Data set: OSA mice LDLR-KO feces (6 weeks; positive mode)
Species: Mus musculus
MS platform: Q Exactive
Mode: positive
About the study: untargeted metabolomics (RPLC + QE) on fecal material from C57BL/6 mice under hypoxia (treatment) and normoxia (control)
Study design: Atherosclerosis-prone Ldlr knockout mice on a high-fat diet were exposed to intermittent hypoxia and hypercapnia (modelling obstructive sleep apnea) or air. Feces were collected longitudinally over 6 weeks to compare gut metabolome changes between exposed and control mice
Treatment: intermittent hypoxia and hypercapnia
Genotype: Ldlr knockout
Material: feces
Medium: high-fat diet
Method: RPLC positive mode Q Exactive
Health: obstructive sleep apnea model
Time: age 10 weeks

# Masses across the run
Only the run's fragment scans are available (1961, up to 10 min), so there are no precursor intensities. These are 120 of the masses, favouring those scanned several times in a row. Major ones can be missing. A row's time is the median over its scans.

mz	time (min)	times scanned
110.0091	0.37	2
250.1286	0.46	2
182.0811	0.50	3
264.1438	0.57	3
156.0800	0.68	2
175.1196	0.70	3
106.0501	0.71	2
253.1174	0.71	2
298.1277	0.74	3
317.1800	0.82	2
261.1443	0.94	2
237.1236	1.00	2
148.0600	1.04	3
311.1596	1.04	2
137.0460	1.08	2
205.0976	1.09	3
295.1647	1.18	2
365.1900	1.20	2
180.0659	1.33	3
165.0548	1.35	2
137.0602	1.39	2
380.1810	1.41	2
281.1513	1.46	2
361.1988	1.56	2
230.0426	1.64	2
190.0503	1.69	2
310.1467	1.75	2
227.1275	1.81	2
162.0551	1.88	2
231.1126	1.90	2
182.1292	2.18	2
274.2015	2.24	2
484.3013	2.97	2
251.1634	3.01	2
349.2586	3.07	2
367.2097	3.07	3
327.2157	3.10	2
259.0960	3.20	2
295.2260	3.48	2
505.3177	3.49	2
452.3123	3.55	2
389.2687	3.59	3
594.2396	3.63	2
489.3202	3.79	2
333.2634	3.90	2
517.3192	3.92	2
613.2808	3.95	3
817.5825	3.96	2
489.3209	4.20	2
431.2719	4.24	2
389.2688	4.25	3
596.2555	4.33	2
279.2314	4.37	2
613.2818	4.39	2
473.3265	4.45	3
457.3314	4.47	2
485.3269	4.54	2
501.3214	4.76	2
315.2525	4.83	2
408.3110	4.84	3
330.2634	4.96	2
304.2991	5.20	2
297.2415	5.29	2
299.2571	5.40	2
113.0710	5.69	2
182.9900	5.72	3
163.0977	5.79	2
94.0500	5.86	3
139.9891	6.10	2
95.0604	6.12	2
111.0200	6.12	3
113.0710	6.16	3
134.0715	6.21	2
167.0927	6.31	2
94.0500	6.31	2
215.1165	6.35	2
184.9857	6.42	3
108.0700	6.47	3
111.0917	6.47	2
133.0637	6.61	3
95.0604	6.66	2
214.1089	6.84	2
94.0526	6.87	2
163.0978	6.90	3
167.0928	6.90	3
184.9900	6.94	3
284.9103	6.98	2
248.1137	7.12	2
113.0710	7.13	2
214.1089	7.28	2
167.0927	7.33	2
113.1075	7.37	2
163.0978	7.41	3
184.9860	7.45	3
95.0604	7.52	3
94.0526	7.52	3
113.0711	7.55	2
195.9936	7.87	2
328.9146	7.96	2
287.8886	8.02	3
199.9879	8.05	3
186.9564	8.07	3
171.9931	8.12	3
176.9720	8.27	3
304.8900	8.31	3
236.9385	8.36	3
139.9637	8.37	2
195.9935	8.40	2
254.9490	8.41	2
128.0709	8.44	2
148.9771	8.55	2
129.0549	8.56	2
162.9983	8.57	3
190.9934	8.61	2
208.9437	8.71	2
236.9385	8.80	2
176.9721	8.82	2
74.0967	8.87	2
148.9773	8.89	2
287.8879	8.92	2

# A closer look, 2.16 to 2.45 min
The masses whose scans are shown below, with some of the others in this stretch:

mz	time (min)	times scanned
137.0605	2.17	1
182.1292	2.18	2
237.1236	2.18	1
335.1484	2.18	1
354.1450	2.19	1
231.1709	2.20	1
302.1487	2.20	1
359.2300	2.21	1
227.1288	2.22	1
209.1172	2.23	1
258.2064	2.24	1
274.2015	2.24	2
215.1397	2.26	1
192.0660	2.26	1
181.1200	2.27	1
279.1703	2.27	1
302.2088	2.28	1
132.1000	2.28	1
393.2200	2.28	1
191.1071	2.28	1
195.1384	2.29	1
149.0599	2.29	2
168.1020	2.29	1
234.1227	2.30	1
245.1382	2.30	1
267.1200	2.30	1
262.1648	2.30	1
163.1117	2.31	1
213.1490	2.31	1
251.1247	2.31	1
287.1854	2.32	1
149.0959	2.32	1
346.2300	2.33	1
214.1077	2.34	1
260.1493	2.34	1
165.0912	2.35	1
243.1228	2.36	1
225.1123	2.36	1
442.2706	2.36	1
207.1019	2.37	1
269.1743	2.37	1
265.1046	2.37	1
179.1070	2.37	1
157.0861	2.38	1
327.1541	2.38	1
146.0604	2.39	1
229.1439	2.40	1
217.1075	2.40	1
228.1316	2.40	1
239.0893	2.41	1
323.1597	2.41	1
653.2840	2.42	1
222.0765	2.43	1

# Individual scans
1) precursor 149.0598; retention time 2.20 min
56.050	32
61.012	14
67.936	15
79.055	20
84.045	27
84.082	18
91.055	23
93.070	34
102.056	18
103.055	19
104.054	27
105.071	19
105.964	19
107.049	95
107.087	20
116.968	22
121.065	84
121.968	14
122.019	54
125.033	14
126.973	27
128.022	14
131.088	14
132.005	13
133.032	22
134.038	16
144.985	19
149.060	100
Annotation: Losses from the precursor: CO to 121.065, C2H2O to 107.049, CO2 to 105.071, CH2O2 to 103.055. By mass alone: 105.071 C8H9+, 103.055 C8H7+, 93.070 C7H9+, 91.055 C7H7+, 84.082 C5H10N+, 79.055 C6H7+, 56.050 C3H6N+.

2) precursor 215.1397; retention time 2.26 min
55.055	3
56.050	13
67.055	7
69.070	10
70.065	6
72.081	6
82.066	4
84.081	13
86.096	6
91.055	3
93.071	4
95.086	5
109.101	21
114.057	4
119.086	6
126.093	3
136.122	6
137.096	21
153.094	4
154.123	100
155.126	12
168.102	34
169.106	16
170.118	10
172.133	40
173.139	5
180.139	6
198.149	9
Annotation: Likely Dethiobiotin, CC1NC(=O)NC1CCCCCC(=O)O (C10H18N2O3, [M+H]+).
Ranked candidates for C10H18N2O3 [M+H]+:
Dethiobiotin, CC1NC(=O)NC1CCCCCC(=O)O, p=0.75
none of these, p=0.25
Peak formulas, by exact mass:
m/z 56.050 C3H6N+
m/z 67.055 C5H7+
m/z 69.070 C5H9+
m/z 70.065 C4H8N+
m/z 72.081 C4H10N+
m/z 84.081 C5H10N+
m/z 86.096 C5H12N+
m/z 93.071 C7H9+
m/z 95.086 C7H11+
m/z 109.101 C8H13+
m/z 119.086 C9H11+
m/z 137.096 C9H13O+ loss of CH6N2O2
m/z 154.123 C9H16NO+ loss of CH3NO2
m/z 168.102 C9H14NO2+ loss of CH5NO
m/z 170.118 C9H16NO2+ loss of CH3NO
m/z 172.133 C9H18NO2+ loss of HNCO

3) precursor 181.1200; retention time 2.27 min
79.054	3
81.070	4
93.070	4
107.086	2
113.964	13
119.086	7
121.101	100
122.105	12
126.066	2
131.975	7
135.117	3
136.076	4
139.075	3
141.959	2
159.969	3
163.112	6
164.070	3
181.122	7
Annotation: Unassigned.

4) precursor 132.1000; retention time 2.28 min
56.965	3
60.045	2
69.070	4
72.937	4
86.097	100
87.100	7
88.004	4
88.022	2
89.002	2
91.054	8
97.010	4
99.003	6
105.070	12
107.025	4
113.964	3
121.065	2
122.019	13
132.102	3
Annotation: Unknown.

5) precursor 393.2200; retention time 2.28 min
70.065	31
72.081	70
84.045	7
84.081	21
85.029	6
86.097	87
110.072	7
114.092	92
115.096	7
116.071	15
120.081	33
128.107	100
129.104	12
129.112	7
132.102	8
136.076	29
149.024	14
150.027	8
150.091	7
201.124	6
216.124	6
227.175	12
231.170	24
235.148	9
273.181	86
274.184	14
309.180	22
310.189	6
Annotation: By mass alone: 120.081 C8H10N+, 116.071 C5H10NO2+, 86.097 C5H12N+, 85.029 C4H5O2+, 84.081 C5H10N+, 84.045 C4H6NO+, 72.081 C4H10N+, 70.065 C4H8N+.

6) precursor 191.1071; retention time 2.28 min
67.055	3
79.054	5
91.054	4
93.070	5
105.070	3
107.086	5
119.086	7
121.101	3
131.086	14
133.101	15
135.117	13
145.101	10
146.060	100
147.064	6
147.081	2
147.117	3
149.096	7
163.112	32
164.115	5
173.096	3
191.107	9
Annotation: The ion is C12H15O2+. Much of the strong signal is not assigned to this ion.

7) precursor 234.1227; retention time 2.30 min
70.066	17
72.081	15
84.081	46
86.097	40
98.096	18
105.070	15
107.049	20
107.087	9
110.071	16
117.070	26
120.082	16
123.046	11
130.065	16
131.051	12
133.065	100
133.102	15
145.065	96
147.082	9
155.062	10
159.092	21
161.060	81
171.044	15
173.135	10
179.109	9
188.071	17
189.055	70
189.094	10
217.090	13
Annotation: Losses from the precursor: C2H5NO2 to 159.092. By mass alone: 159.092 C10H11N2+, 133.102 C10H13+, 130.065 C9H8N+, 117.070 C9H9+, 107.087 C8H11+, 105.070 C8H9+, 98.096 C6H12N+, 86.097 C5H12N+, 84.081 C5H10N+, 72.081 C4H10N+, 70.066 C4H8N+.

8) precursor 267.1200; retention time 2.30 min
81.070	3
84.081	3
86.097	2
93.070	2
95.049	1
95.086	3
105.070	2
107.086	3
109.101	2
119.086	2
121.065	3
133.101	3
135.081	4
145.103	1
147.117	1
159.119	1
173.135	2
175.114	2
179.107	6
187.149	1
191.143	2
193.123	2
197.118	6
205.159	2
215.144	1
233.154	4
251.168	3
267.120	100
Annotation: By mass alone: 109.101 C8H13+, 107.086 C8H11+, 105.070 C8H9+, 95.086 C7H11+, 93.070 C7H9+, 84.081 C5H10N+, 81.070 C6H9+.

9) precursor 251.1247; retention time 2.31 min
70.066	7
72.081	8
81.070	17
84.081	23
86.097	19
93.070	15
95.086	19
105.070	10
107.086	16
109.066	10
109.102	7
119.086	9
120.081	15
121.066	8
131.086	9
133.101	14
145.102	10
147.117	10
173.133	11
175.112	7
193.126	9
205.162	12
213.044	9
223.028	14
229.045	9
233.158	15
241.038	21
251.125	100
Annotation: By mass alone: 109.102 C8H13+, 107.086 C8H11+, 95.086 C7H11+, 93.070 C7H9+, 86.097 C5H12N+, 84.081 C5H10N+, 81.070 C6H9+, 72.081 C4H10N+, 70.066 C4H8N+.

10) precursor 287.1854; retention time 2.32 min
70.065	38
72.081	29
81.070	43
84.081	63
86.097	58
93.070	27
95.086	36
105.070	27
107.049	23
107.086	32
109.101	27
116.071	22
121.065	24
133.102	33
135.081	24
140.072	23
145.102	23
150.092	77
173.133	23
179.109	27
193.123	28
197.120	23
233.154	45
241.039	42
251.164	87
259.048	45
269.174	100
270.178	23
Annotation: Losses from the precursor: H2O to 269.174, 2 H2O to 251.164, 3 H2O to 233.154. By mass alone: 145.102 C11H13+, 133.102 C10H13+, 109.101 C8H13+, 107.086 C8H11+, 95.086 C7H11+, 93.070 C7H9+, 86.097 C5H12N+, 84.081 C5H10N+, 81.070 C6H9+, 72.081 C4H10N+, 70.065 C4H8N+.

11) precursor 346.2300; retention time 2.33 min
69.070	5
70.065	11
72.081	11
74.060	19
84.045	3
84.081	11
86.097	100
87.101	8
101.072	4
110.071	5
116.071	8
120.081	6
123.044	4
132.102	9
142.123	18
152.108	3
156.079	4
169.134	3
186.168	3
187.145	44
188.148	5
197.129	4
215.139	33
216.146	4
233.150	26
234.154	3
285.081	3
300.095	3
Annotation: By mass alone: 120.081 C8H10N+, 116.071 C5H10NO2+, 86.097 C5H12N+, 84.081 C5H10N+, 74.060 C3H8NO+, 72.081 C4H10N+, 70.065 C4H8N+, 69.070 C5H9+.

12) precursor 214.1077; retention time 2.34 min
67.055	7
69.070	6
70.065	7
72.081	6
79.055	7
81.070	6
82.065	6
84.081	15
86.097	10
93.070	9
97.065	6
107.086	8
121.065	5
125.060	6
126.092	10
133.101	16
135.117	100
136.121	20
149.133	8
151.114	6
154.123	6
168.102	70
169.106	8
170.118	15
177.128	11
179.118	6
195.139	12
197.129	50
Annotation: Ion C10H16NO4+, likely [M+H]+ of C10H15NO4; structure open.

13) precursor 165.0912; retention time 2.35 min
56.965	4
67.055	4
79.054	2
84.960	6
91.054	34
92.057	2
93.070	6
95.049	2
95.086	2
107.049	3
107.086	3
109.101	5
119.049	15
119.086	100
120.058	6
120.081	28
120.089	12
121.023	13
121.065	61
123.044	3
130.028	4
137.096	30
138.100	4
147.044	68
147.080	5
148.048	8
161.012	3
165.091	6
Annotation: Losses from the precursor: CO to 137.096, CH2O2 to 119.086, C2H6O to 119.049. By mass alone: 120.081 C8H10N+, 119.086 C9H11+, 93.070 C7H9+, 91.054 C7H7+.

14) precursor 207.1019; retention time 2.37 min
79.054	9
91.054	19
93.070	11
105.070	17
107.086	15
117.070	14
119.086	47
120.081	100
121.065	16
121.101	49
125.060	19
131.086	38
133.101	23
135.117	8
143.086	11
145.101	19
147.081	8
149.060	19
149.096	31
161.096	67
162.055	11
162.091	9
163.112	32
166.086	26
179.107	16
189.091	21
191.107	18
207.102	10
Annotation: Losses from the precursor: H2O to 189.091, CO2 to 163.112, CH2O2 to 161.096, C2H2O3 to 133.101. By mass alone: 145.101 C11H13+, 143.086 C11H11+, 135.117 C10H15+, 133.101 C10H13+, 131.086 C10H11+, 119.086 C9H11+, 117.070 C9H9+, 107.086 C8H11+, 105.070 C8H9+, 93.070 C7H9+, 91.054 C7H7+, 79.054 C6H7+.

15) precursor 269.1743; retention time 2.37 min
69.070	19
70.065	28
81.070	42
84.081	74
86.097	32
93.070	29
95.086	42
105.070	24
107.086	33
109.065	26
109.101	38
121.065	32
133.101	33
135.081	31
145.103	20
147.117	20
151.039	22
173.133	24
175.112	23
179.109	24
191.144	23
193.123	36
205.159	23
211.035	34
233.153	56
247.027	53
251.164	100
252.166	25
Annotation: Losses from the precursor: H2O to 251.164, 2 H2O to 233.153, CH2O2 + H2O to 205.159. By mass alone: 147.117 C11H15+, 133.101 C10H13+, 109.101 C8H13+, 107.086 C8H11+, 105.070 C8H9+, 95.086 C7H11+, 93.070 C7H9+, 86.097 C5H12N+, 84.081 C5H10N+, 81.070 C6H9+, 70.065 C4H8N+, 69.070 C5H9+.

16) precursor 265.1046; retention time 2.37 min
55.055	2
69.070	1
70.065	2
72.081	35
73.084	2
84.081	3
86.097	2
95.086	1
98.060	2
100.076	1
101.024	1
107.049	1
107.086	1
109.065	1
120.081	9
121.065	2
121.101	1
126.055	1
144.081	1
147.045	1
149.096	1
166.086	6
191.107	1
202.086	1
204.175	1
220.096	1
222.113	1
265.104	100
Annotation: By mass alone: 120.081 C8H10N+, 86.097 C5H12N+, 84.081 C5H10N+, 72.081 C4H10N+, 55.055 C4H7+.

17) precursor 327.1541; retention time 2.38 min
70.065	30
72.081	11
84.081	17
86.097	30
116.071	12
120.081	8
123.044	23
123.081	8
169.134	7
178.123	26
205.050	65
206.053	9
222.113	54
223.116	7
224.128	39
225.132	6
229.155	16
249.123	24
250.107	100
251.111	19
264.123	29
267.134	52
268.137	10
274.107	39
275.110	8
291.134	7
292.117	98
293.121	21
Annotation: Ion formula probably C15H23N2O6+.
Peak formulas, by exact mass:
m/z 70.065 C4H8N+
m/z 72.081 C4H10N+
m/z 84.081 C5H10N+
m/z 86.097 C5H12N+
m/z 116.071 C5H10NO2+
m/z 120.081 C8H10N+
m/z 123.044 C7H7O2+
m/z 123.081 C8H11O+
m/z 169.134 C9H17N2O+
m/z 178.123 C11H16NO+
m/z 222.113 C12H16NO3+
m/z 224.128 C12H18NO3+
m/z 229.155 C11H21N2O3+ loss of C4H2O3
m/z 249.123 C13H17N2O3+ loss of C2H6O3
m/z 250.107 C13H16NO4+ loss of C2H7NO2
m/z 264.123 C14H18NO4+ loss of CH5NO2
m/z 267.134 C13H19N2O4+ loss of C2H4O2
m/z 274.107 C15H16NO4+ loss of 2 H2O + NH3
m/z 291.134 C15H19N2O4+ loss of 2 H2O
m/z 292.117 C15H18NO5+ loss of H2O + NH3

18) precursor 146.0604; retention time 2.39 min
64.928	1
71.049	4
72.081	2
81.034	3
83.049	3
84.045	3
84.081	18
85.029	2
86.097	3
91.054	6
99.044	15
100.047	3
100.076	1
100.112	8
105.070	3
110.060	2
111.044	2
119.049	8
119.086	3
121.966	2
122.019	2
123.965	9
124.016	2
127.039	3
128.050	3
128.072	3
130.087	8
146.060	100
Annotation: Ion formula probably C9H8NO+.

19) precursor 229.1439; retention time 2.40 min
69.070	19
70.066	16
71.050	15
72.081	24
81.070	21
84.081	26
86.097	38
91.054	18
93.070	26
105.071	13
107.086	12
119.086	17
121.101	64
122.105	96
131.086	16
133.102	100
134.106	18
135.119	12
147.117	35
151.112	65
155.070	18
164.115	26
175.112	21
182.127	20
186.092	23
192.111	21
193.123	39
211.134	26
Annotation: Losses from the precursor: H2O to 211.134, 2 H2O to 193.123, 3 H2O to 175.112. By mass alone: 107.086 C8H11+, 93.070 C7H9+, 86.097 C5H12N+, 84.081 C5H10N+, 81.070 C6H9+, 72.081 C4H10N+, 70.066 C4H8N+, 69.070 C5H9+.

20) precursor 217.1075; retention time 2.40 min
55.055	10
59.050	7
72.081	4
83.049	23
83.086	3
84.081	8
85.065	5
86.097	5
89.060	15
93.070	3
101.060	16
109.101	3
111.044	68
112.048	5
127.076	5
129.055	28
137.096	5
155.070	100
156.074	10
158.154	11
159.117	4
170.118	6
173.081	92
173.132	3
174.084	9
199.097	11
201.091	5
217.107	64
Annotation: [M+H]+ of C10H16O5; best candidate, uncertain: Lactone G (AA-DEG), O=C1CCCCC(=O)OCCOCCO1.
Ranked candidates for C10H16O5 [M+H]+:
Lactone G (AA-DEG), O=C1CCCCC(=O)OCCOCCO1, p=0.61
none of these, p=0.39
Peak formulas, by exact mass:
m/z 55.055 C4H7+
m/z 59.050 C3H7O+
m/z 83.049 C5H7O+
m/z 85.065 C5H9O+
m/z 89.060 C4H9O2+
m/z 101.060 C5H9O2+
m/z 111.044 C6H7O2+
m/z 127.076 C7H11O2+ loss of C3H6O3
m/z 129.055 C6H9O3+ loss of C4H8O2
m/z 137.096 C9H13O+ loss of CH4O4
m/z 155.070 C8H11O3+ loss of C2H6O2
m/z 173.081 C8H13O4+ loss of C2H4O
m/z 199.097 C10H15O4+ loss of H2O
m/z 217.107 C10H17O5+ (precursor)

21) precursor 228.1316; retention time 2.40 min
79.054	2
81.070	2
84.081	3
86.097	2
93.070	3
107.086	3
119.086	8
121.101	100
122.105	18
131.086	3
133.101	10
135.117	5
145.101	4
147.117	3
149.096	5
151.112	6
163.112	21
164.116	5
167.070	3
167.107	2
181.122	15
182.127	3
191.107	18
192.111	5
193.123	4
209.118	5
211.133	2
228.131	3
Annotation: Ion C12H19O4+, likely [M+H]+ of C12H18O4; structure open. What was isolated is the M+1 isotope of that ion.

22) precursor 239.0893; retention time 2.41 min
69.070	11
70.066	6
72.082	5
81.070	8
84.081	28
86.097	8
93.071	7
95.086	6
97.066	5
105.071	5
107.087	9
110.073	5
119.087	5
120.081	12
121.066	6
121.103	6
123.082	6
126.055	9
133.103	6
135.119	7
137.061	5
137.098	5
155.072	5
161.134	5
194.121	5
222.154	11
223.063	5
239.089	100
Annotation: Appears at about the same time as scan 20, and together they fit one molecule, C10H16O5, as [M+H]+ there and [M+Na]+ here. From this scan alone: By mass alone: 120.081 C8H10N+, 107.087 C8H11+, 97.066 C6H9O+, 95.086 C7H11+, 93.071 C7H9+, 86.097 C5H12N+, 84.081 C5H10N+, 81.070 C6H9+, 72.082 C4H10N+, 70.066 C4H8N+, 69.070 C5H9+.

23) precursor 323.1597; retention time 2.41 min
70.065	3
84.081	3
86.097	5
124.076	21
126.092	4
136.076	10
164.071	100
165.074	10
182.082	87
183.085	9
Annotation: Ion formula probably C16H23N2O5+.
Peak formulas, by exact mass:
m/z 86.097 C5H12N+
m/z 124.076 C7H10NO+
m/z 136.076 C8H10NO+
m/z 164.071 C9H10NO2+
m/z 182.082 C9H12NO3+

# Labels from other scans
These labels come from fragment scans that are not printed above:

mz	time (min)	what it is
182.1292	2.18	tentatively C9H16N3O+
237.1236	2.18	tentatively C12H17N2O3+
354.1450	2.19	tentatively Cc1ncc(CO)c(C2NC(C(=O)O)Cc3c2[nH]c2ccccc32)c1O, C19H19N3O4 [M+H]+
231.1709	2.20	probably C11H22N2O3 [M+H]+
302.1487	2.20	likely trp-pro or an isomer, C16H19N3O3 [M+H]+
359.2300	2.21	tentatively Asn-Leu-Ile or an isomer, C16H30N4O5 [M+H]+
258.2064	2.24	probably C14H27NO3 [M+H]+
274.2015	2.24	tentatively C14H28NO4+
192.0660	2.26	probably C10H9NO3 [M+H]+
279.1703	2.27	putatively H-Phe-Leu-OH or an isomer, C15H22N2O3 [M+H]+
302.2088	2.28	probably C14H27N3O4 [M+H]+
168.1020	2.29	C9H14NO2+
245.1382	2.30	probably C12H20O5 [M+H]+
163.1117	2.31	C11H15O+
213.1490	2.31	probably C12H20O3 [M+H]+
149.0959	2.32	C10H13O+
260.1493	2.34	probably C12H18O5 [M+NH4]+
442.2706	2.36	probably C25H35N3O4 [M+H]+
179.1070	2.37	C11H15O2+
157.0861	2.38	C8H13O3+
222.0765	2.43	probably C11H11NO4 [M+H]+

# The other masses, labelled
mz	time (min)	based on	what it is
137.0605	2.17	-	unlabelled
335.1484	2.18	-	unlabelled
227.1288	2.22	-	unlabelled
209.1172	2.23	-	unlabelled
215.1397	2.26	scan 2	likely Dethiobiotin, C10H18N2O3 [M+H]+
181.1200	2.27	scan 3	unlabelled
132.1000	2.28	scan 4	unlabelled
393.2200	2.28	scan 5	unlabelled
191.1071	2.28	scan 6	probably C12H15O2+ (the spectrum may be mixed)
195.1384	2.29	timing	probably [M+H-H2O]+ of the molecule that gives 213.1490 (C12H20O3)
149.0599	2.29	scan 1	unlabelled
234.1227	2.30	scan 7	unlabelled
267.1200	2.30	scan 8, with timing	probably [M+Na]+ of the molecule that gives 245.1382 (C12H20O5)
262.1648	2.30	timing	probably [M+NH4]+ of the molecule that gives 245.1382 (C12H20O5)
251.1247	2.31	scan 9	unlabelled
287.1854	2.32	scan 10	unlabelled
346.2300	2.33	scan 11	unlabelled
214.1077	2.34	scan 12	probably C10H15NO4 [M+H]+
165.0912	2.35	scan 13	unlabelled
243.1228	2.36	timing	probably [M+H]+ of the molecule that gives 260.1493 (C12H18O5)
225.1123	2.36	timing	probably [M+H-H2O]+ of the molecule that gives 260.1493 (C12H18O5)
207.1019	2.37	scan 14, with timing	probably [M+H-2H2O]+ of the molecule that gives 260.1493 (C12H18O5)
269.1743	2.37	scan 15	unlabelled
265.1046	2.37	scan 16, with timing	probably [M+Na]+ of the molecule that gives 260.1493 (C12H18O5)
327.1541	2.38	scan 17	tentatively C15H23N2O6+
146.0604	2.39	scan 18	tentatively C9H8NO+
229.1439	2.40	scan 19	unlabelled
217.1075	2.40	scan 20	tentatively Lactone G (AA-DEG), C10H16O5 [M+H]+, usually a lab contaminant
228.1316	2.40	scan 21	perhaps an isotope peak of C12H19O4+
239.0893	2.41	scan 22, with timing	probably [M+Na]+ of the molecule that gives 217.1075 (tentatively Lactone G (AA-DEG)), usually a lab contaminant
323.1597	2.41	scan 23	tentatively C16H23N2O5+
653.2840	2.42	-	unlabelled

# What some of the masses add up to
- At 2.30 min, 3 masses probably come from one molecule, C12H20O5: 245.1382 [M+H]+, 267.1200 [M+Na]+ and 262.1648 [M+NH4]+.
- At 2.31 min, 2 masses probably come from one molecule, C12H20O3: 213.1490 [M+H]+ and 195.1384 [M+H-H2O]+.
- At 2.34 min, 5 masses probably come from one molecule, C12H18O5: 260.1493 [M+NH4]+, 243.1228 [M+H]+, 265.1046 [M+Na]+, 225.1123 [M+H-H2O]+ and 207.1019 [M+H-2H2O]+.
- At 2.40 min, 2 masses probably come from one molecule, tentatively Lactone G (AA-DEG) (C10H16O5), usually a lab contaminant: 217.1075 [M+H]+ and 239.0893 [M+Na]+.